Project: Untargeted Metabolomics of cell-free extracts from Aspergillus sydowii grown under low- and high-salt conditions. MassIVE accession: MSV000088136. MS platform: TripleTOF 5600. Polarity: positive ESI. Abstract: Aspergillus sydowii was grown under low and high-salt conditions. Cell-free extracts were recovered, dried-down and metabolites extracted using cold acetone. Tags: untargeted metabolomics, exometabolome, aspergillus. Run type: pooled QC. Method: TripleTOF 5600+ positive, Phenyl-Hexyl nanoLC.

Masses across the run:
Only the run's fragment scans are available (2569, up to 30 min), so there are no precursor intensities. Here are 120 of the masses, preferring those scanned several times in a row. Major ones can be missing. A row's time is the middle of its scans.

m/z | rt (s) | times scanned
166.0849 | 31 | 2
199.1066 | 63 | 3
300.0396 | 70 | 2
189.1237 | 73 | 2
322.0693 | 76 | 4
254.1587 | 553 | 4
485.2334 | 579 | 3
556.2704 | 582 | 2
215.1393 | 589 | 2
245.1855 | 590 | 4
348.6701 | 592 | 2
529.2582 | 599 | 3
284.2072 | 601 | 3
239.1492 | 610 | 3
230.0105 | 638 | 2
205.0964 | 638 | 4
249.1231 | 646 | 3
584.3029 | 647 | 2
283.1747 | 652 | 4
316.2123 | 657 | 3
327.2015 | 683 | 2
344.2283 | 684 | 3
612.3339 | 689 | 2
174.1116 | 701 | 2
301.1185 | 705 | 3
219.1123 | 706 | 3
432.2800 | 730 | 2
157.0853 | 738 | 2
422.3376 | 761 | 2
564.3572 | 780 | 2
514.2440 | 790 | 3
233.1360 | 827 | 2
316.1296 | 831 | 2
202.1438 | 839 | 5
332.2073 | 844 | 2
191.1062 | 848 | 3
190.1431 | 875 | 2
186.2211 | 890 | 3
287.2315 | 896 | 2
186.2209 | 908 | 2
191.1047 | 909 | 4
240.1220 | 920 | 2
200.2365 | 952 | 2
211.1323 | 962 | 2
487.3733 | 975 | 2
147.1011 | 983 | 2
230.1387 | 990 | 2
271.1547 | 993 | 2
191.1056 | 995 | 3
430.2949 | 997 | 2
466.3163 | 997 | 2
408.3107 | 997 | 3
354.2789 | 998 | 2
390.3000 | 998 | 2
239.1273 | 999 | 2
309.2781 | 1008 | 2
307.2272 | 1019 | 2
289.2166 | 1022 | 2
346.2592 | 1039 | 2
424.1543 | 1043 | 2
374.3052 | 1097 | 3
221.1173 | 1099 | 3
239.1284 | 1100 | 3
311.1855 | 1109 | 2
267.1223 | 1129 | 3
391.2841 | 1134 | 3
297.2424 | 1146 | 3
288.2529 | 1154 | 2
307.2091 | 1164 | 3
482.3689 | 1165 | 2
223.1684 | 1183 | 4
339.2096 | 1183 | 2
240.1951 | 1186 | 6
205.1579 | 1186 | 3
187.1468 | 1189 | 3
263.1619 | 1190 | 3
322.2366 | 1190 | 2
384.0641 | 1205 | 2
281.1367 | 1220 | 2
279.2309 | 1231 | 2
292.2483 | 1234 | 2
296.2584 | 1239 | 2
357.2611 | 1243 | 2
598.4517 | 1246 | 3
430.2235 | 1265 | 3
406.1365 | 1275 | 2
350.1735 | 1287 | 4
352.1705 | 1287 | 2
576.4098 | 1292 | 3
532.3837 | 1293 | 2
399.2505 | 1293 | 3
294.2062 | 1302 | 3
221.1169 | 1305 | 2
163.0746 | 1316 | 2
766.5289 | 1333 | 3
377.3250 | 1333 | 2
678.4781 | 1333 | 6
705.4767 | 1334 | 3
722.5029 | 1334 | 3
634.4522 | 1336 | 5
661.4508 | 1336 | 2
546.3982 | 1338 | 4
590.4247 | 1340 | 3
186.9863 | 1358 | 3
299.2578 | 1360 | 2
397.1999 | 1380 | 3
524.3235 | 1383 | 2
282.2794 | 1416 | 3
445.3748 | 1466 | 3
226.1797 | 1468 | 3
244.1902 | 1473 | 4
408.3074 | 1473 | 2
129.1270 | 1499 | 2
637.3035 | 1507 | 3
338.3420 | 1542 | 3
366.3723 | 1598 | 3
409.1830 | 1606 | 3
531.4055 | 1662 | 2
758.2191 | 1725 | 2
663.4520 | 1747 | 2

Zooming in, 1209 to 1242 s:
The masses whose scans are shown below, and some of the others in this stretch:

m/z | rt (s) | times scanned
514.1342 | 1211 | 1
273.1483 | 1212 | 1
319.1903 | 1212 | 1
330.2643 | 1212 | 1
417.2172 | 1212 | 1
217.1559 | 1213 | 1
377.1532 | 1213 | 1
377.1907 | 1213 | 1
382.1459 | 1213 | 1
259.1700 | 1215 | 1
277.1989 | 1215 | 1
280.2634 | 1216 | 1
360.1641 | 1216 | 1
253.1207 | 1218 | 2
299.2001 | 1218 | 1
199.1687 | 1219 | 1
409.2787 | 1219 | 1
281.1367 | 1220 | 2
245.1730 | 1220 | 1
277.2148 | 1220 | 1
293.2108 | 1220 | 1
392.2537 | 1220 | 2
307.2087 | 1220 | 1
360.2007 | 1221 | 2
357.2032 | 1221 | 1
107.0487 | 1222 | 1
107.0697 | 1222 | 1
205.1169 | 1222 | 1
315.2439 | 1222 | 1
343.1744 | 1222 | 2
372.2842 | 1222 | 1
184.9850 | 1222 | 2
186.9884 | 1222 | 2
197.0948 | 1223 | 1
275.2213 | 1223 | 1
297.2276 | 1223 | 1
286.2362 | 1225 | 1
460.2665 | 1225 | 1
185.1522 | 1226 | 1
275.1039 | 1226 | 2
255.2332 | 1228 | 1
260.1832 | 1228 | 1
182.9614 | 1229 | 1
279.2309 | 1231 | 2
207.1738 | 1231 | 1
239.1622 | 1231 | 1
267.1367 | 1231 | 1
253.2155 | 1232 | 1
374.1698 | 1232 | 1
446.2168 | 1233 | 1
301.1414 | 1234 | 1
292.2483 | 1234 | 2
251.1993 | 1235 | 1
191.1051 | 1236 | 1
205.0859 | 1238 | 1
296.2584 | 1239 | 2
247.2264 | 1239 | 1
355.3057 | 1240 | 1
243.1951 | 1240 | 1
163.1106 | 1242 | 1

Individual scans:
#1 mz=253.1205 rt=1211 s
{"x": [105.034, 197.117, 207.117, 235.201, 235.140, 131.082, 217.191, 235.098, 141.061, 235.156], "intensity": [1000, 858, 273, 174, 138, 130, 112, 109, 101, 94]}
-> Best ion formula, uncertain: C17H17O2+. A better scan would help confirm this.

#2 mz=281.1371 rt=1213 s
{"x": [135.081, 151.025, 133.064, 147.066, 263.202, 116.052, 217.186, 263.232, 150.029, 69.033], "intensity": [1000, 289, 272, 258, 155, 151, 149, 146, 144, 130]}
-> Best ion formula, uncertain: C15H21O5+.
Fragment ions: 69.033 C4H5O+ | 133.064 C9H9O+ | 135.081 C9H11O+ | 147.066 C6H11O4+

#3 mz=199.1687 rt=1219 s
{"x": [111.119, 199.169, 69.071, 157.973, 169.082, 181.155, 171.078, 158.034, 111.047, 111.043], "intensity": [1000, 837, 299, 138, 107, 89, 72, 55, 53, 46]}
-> Composition C12H23O2+; not identified further. A better scan would help confirm this.
Fragment ions: 69.071 C5H9+ | 111.119 C8H15+ loss of C4H8O2 | 199.169 C12H23O2+ (precursor)

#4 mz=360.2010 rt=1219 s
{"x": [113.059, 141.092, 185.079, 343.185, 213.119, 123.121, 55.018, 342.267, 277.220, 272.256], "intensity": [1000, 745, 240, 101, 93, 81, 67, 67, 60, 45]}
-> C17H30NO7+; most likely C17H26O7 as [M+NH4]+. No structure assigned. A better scan would help confirm this.
Fragment ions: 55.018 C3H3O+ | 113.059 C6H9O2+ | 141.092 C8H13O2+

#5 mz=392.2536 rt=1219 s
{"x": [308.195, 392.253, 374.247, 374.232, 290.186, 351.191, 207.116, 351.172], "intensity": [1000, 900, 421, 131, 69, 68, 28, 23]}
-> C21H34N3O4+; most likely C21H33N3O4 as [M+H]+. No structure assigned. Likely class: Benzene and substituted derivatives.
Fragment ions: 290.186 C16H24N3O2+ | 308.195 C16H26N3O3+ loss of C5H8O | 374.247 C21H32N3O3+ loss of H2O | 392.253 C21H34N3O4+ (precursor)
Ranked candidates for C21H33N3O4 [M+H]+: 0.04 CC(C)(C)C(=O)Nc1cc(NC(=O)C(C)(C)C)c(O)c(NC(=O)C(C)(C)C)c1 (in silico) | 0.04 CC(C)CC(=O)Nc1cc(NC(=O)CC(C)C)c(O)c(NC(=O)CC(C)C)c1 (in silico) | 0.03 CCCCC(=O)Nc1cc(NC(=O)CCCC)c(O)c(NC(=O)CCCC)c1 (in silico) | 0.89 something else

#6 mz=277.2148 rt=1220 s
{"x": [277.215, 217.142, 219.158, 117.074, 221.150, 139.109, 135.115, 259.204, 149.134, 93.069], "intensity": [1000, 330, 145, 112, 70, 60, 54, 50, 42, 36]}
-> Composition C18H29O2+; not identified further. A better scan would help confirm this.

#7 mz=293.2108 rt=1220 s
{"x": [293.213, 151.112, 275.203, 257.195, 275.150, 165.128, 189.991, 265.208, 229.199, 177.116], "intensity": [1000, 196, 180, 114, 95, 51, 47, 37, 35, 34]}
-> C18H29O3+; most likely C18H28O3 as [M+H]+. No structure assigned.
Fragment ions: 151.112 C10H15O+ | 165.128 C11H17O+ | 275.203 C18H27O2+ loss of H2O | 293.213 C18H29O3+ (precursor)

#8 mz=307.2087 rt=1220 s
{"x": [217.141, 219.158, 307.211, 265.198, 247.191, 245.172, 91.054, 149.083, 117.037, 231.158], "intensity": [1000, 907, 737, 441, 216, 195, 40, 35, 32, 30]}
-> Precursor loses C2H2O to 265.198, C2H4O2 to 247.191. Formula: undetermined. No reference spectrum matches.

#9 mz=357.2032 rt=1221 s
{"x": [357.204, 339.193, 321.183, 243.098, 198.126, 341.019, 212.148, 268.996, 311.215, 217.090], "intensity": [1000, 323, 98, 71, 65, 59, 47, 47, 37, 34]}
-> Precursor loses H2O to 339.193, 2 H2O to 321.183. Ranked ion formulas (unconfirmed): C17H29N2O6+ 0.52. Top candidate: [M+H]+ of C17H28N2O6. Under C17H29N2O6+: assigned ions: 339.193 C17H27N2O5+, 321.183 C17H25N2O4+, 243.098 C10H15N2O5+. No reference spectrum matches.

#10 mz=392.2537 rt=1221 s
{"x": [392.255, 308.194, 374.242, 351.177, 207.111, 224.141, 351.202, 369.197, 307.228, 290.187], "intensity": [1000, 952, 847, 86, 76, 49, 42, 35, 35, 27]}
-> Best ion formula, uncertain: C21H34N3O4+. Another ion of the same compound would help confirm this.

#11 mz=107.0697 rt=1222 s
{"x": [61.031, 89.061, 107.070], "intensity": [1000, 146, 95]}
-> C4H11O3+; most likely C4H10O3 as [M+H]+. No structure assigned. Much of the strong signal is not assigned to this ion.

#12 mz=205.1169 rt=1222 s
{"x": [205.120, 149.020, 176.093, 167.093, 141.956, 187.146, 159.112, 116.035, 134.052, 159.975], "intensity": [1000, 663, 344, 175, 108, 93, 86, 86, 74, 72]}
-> Precursor loses CH2O2 to 159.112. Formula: undetermined. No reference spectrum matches.

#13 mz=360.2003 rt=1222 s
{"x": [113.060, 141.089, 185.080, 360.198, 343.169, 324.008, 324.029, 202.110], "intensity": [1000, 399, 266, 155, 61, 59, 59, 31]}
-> C17H30NO7+; most likely C17H26O7 as [M+NH4]+. No structure assigned. A better scan would help confirm this.
Fragment ions: 113.060 C6H9O2+ | 185.080 C9H13O4+ | 360.198 C17H30NO7+ (precursor)

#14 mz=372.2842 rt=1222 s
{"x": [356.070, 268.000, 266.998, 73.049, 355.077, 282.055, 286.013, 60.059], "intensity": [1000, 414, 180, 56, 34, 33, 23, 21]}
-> Best ion formula, uncertain: C19H38N3O4+. Much of the strong signal is not assigned to this ion.

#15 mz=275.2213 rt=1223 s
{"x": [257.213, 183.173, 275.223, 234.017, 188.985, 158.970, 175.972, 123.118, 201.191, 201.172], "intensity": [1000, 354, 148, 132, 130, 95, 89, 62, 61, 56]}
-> [M+H]+ of MG 12:0, C15H30O4.
Fragment ions: 123.118 C9H15+ | 257.213 C15H29O3+ loss of H2O | 275.223 C15H31O4+ (precursor)

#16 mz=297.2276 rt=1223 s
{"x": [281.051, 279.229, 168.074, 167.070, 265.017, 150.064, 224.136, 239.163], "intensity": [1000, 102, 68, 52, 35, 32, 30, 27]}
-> Reads as siloxane background ion.

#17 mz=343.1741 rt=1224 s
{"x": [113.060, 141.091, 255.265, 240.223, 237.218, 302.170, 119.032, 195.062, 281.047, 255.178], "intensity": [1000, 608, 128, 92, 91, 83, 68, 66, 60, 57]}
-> Comes out with scan 4, and the two masses fit one molecule, C17H26O7, as [M+NH4]+ there and [M+H]+ here. That would make the ion C17H27O7+.
Fragment ions: 113.060 C6H9O2+ | 141.091 C8H13O2+

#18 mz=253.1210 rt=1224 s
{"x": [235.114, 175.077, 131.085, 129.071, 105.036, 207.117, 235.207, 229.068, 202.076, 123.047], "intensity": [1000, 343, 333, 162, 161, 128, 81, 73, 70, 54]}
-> Precursor loses CH2O2 to 207.117. Ranked ion formulas (unconfirmed): C17H17O2+ 0.94. Top candidate: [M+H]+ of C17H16O2. Under C17H17O2+: fragments: 235.114 C17H15O+, 207.117 C16H15+, 175.077 C11H11O2+, 131.085 C10H11+, 129.071 C10H9+. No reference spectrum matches.

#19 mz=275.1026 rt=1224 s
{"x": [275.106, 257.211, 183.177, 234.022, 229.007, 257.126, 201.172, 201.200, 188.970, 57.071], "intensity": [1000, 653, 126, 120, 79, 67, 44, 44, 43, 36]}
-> Composition C17H16NaO2+; not identified further. Another ion of the same compound would help confirm this.

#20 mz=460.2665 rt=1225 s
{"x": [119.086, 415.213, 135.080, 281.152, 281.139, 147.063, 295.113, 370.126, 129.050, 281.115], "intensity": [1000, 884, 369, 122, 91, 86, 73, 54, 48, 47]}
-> Best ion formula, uncertain: C26H38NO6+.
Fragment ions: 119.086 C9H11+ | 135.080 C9H11O+ | 281.139 C15H21O5+ | 281.152 C19H21O2+ | 415.213 C24H31O6+ loss of C2H7N

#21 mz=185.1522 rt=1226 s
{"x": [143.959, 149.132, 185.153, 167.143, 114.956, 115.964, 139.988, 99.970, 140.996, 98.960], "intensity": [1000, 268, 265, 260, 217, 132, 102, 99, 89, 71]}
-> Precursor loses H2O to 167.143, 2 H2O to 149.132. Formula: undetermined. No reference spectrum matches.

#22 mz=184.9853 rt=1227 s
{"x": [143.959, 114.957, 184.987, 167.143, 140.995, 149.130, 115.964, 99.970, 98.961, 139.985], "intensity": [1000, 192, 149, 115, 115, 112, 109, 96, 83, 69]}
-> Reads as inorganic or metal-containing ion.

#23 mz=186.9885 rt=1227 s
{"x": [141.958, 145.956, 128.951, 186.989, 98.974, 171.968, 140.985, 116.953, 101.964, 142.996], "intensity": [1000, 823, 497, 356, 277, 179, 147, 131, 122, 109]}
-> Reads as inorganic or metal-containing ion.

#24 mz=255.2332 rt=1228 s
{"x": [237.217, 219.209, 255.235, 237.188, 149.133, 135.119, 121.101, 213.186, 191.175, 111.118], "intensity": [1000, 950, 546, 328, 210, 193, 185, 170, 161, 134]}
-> C16H31O2+; most likely C16H30O2 as [M+H]+. No structure assigned.

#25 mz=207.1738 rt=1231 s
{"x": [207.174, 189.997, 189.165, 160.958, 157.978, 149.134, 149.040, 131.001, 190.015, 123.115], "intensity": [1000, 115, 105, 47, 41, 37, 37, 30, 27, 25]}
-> Best ion formula, uncertain: C14H23O+.

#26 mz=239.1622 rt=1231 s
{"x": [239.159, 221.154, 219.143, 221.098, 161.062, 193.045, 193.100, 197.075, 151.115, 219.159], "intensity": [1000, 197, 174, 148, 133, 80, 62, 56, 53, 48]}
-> Precursor loses H2O to 221.154. Formula: undetermined. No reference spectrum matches.

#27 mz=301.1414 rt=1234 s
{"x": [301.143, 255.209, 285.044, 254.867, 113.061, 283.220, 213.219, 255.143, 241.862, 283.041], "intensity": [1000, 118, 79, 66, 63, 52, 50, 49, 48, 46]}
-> Best ion formula, uncertain: C16H22NaO4+. Another ion of the same compound would help confirm this.

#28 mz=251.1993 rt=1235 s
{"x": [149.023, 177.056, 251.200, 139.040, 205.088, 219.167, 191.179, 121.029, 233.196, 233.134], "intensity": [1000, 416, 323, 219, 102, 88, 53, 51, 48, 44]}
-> Best ion formula, uncertain: C16H27O2+. A better scan would help confirm this. Much of the strong signal is not assigned to this ion.

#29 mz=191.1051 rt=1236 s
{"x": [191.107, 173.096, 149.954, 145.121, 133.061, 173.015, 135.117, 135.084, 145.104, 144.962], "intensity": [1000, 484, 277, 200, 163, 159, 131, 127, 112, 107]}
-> Best ion formula, uncertain: C12H15O2+.

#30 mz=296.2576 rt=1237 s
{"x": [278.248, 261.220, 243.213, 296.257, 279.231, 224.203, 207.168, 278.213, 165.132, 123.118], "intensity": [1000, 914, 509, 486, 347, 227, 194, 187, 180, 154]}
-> Composition C18H34NO2+; not identified further.
Fragment ions: 123.118 C9H15+ | 224.203 C14H26NO+ loss of C4H8O | 243.213 C18H27+ loss of 2 H2O + NH3 | 261.220 C18H29O+ loss of H2O + NH3 | 278.248 C18H32NO+ loss of H2O | 279.231 C18H31O2+ loss of NH3 | 296.257 C18H34NO2+ (precursor)

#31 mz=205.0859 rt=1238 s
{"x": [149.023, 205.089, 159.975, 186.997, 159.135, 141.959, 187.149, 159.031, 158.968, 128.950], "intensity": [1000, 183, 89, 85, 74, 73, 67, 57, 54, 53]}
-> Best ion formula, uncertain: C12H13O3+.
Fragment ions: 149.023 C8H5O3+ loss of C4H8 | 205.089 C12H13O3+ (precursor)
Ranked candidates for C12H14O4 [M+H-H2O]+: 0.11 Diethyl phthalate, CCOC(=O)c1ccccc1C(=O)OCC | 0.89 something else

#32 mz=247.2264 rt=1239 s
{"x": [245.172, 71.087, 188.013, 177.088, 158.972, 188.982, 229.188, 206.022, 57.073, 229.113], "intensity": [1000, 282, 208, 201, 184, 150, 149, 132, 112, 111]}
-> Fragments with one fitting formula: 71.087 C5H11+. Formula: undetermined. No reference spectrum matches.

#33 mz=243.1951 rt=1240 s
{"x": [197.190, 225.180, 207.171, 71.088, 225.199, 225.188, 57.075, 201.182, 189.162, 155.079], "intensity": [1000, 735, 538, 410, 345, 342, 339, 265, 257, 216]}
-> Best ion formula, uncertain: C14H27O3+.

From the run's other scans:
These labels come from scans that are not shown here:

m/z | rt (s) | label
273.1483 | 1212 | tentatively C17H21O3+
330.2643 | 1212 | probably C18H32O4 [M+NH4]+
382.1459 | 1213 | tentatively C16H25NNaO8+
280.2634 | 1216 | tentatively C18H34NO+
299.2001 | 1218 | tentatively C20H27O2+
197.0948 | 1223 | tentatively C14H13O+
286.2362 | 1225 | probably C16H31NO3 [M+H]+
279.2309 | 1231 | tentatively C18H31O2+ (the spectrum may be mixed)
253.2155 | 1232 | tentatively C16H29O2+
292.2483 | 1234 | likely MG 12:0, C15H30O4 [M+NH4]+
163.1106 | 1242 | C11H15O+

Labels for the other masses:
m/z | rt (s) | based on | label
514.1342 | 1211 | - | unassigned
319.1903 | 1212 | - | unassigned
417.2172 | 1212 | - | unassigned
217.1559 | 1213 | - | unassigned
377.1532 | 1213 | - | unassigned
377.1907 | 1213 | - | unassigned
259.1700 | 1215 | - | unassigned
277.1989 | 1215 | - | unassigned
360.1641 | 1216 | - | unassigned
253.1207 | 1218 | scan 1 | tentatively C17H17O2+
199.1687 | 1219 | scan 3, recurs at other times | probably C12H23O2+ (perhaps background, or a peak's tail)
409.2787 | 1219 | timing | probably [M+NH4]+ of the molecule that gives 392.2537 (C21H33N3O4)
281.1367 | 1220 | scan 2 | tentatively C15H21O5+
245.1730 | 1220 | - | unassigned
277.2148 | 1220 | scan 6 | probably C18H29O2+
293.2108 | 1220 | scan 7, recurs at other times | probably C18H28O3 [M+H]+ (perhaps background, or a peak's tail)
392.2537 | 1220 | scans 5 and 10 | probably C21H33N3O4 [M+H]+
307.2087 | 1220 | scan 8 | unassigned
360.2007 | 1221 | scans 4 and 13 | probably C17H26O7 [M+NH4]+
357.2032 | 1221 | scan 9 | unassigned
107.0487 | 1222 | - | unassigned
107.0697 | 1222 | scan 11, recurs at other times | probably C4H10O3 [M+H]+ (the spectrum may be mixed) (perhaps background, or a peak's tail)
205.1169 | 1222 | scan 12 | unassigned
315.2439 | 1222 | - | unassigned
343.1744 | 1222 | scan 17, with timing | probably [M+H]+ of the molecule that gives 360.2007 (C17H26O7)
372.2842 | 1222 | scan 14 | tentatively C19H38N3O4+ (the spectrum may be mixed)
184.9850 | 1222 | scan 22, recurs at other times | probably an inorganic or metal-containing ion (perhaps background, or a peak's tail)
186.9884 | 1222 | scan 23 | probably an inorganic or metal-containing ion
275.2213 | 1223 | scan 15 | MG 12:0, C15H30O4 [M+H]+
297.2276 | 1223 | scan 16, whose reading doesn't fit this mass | unassigned
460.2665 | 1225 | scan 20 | tentatively C26H38NO6+
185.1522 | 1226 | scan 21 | unassigned
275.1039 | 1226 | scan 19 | probably C17H16NaO2+
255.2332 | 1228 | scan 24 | probably C16H30O2 [M+H]+
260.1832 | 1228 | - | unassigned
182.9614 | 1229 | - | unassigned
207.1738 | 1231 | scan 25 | tentatively C14H23O+
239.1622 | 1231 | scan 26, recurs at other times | unassigned (perhaps background, or a peak's tail)
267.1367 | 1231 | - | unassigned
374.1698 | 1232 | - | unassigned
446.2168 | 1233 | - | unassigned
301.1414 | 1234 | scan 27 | tentatively C16H22NaO4+
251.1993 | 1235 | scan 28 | tentatively C16H27O2+ (the spectrum may be mixed)
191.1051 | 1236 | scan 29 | tentatively C12H15O2+
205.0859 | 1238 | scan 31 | tentatively C12H13O3+
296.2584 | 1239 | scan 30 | C18H34NO2+
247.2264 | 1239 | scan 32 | unassigned
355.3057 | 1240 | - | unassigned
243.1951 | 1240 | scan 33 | tentatively C14H27O3+

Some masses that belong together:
- At 1220 s, 2 masses probably come from one molecule, C21H33N3O4: 392.2537 [M+H]+ and 409.2787 [M+NH4]+.
- At 1221 s, 2 masses probably come from one molecule, C17H26O7: 360.2007 [M+NH4]+ and 343.1744 [M+H]+.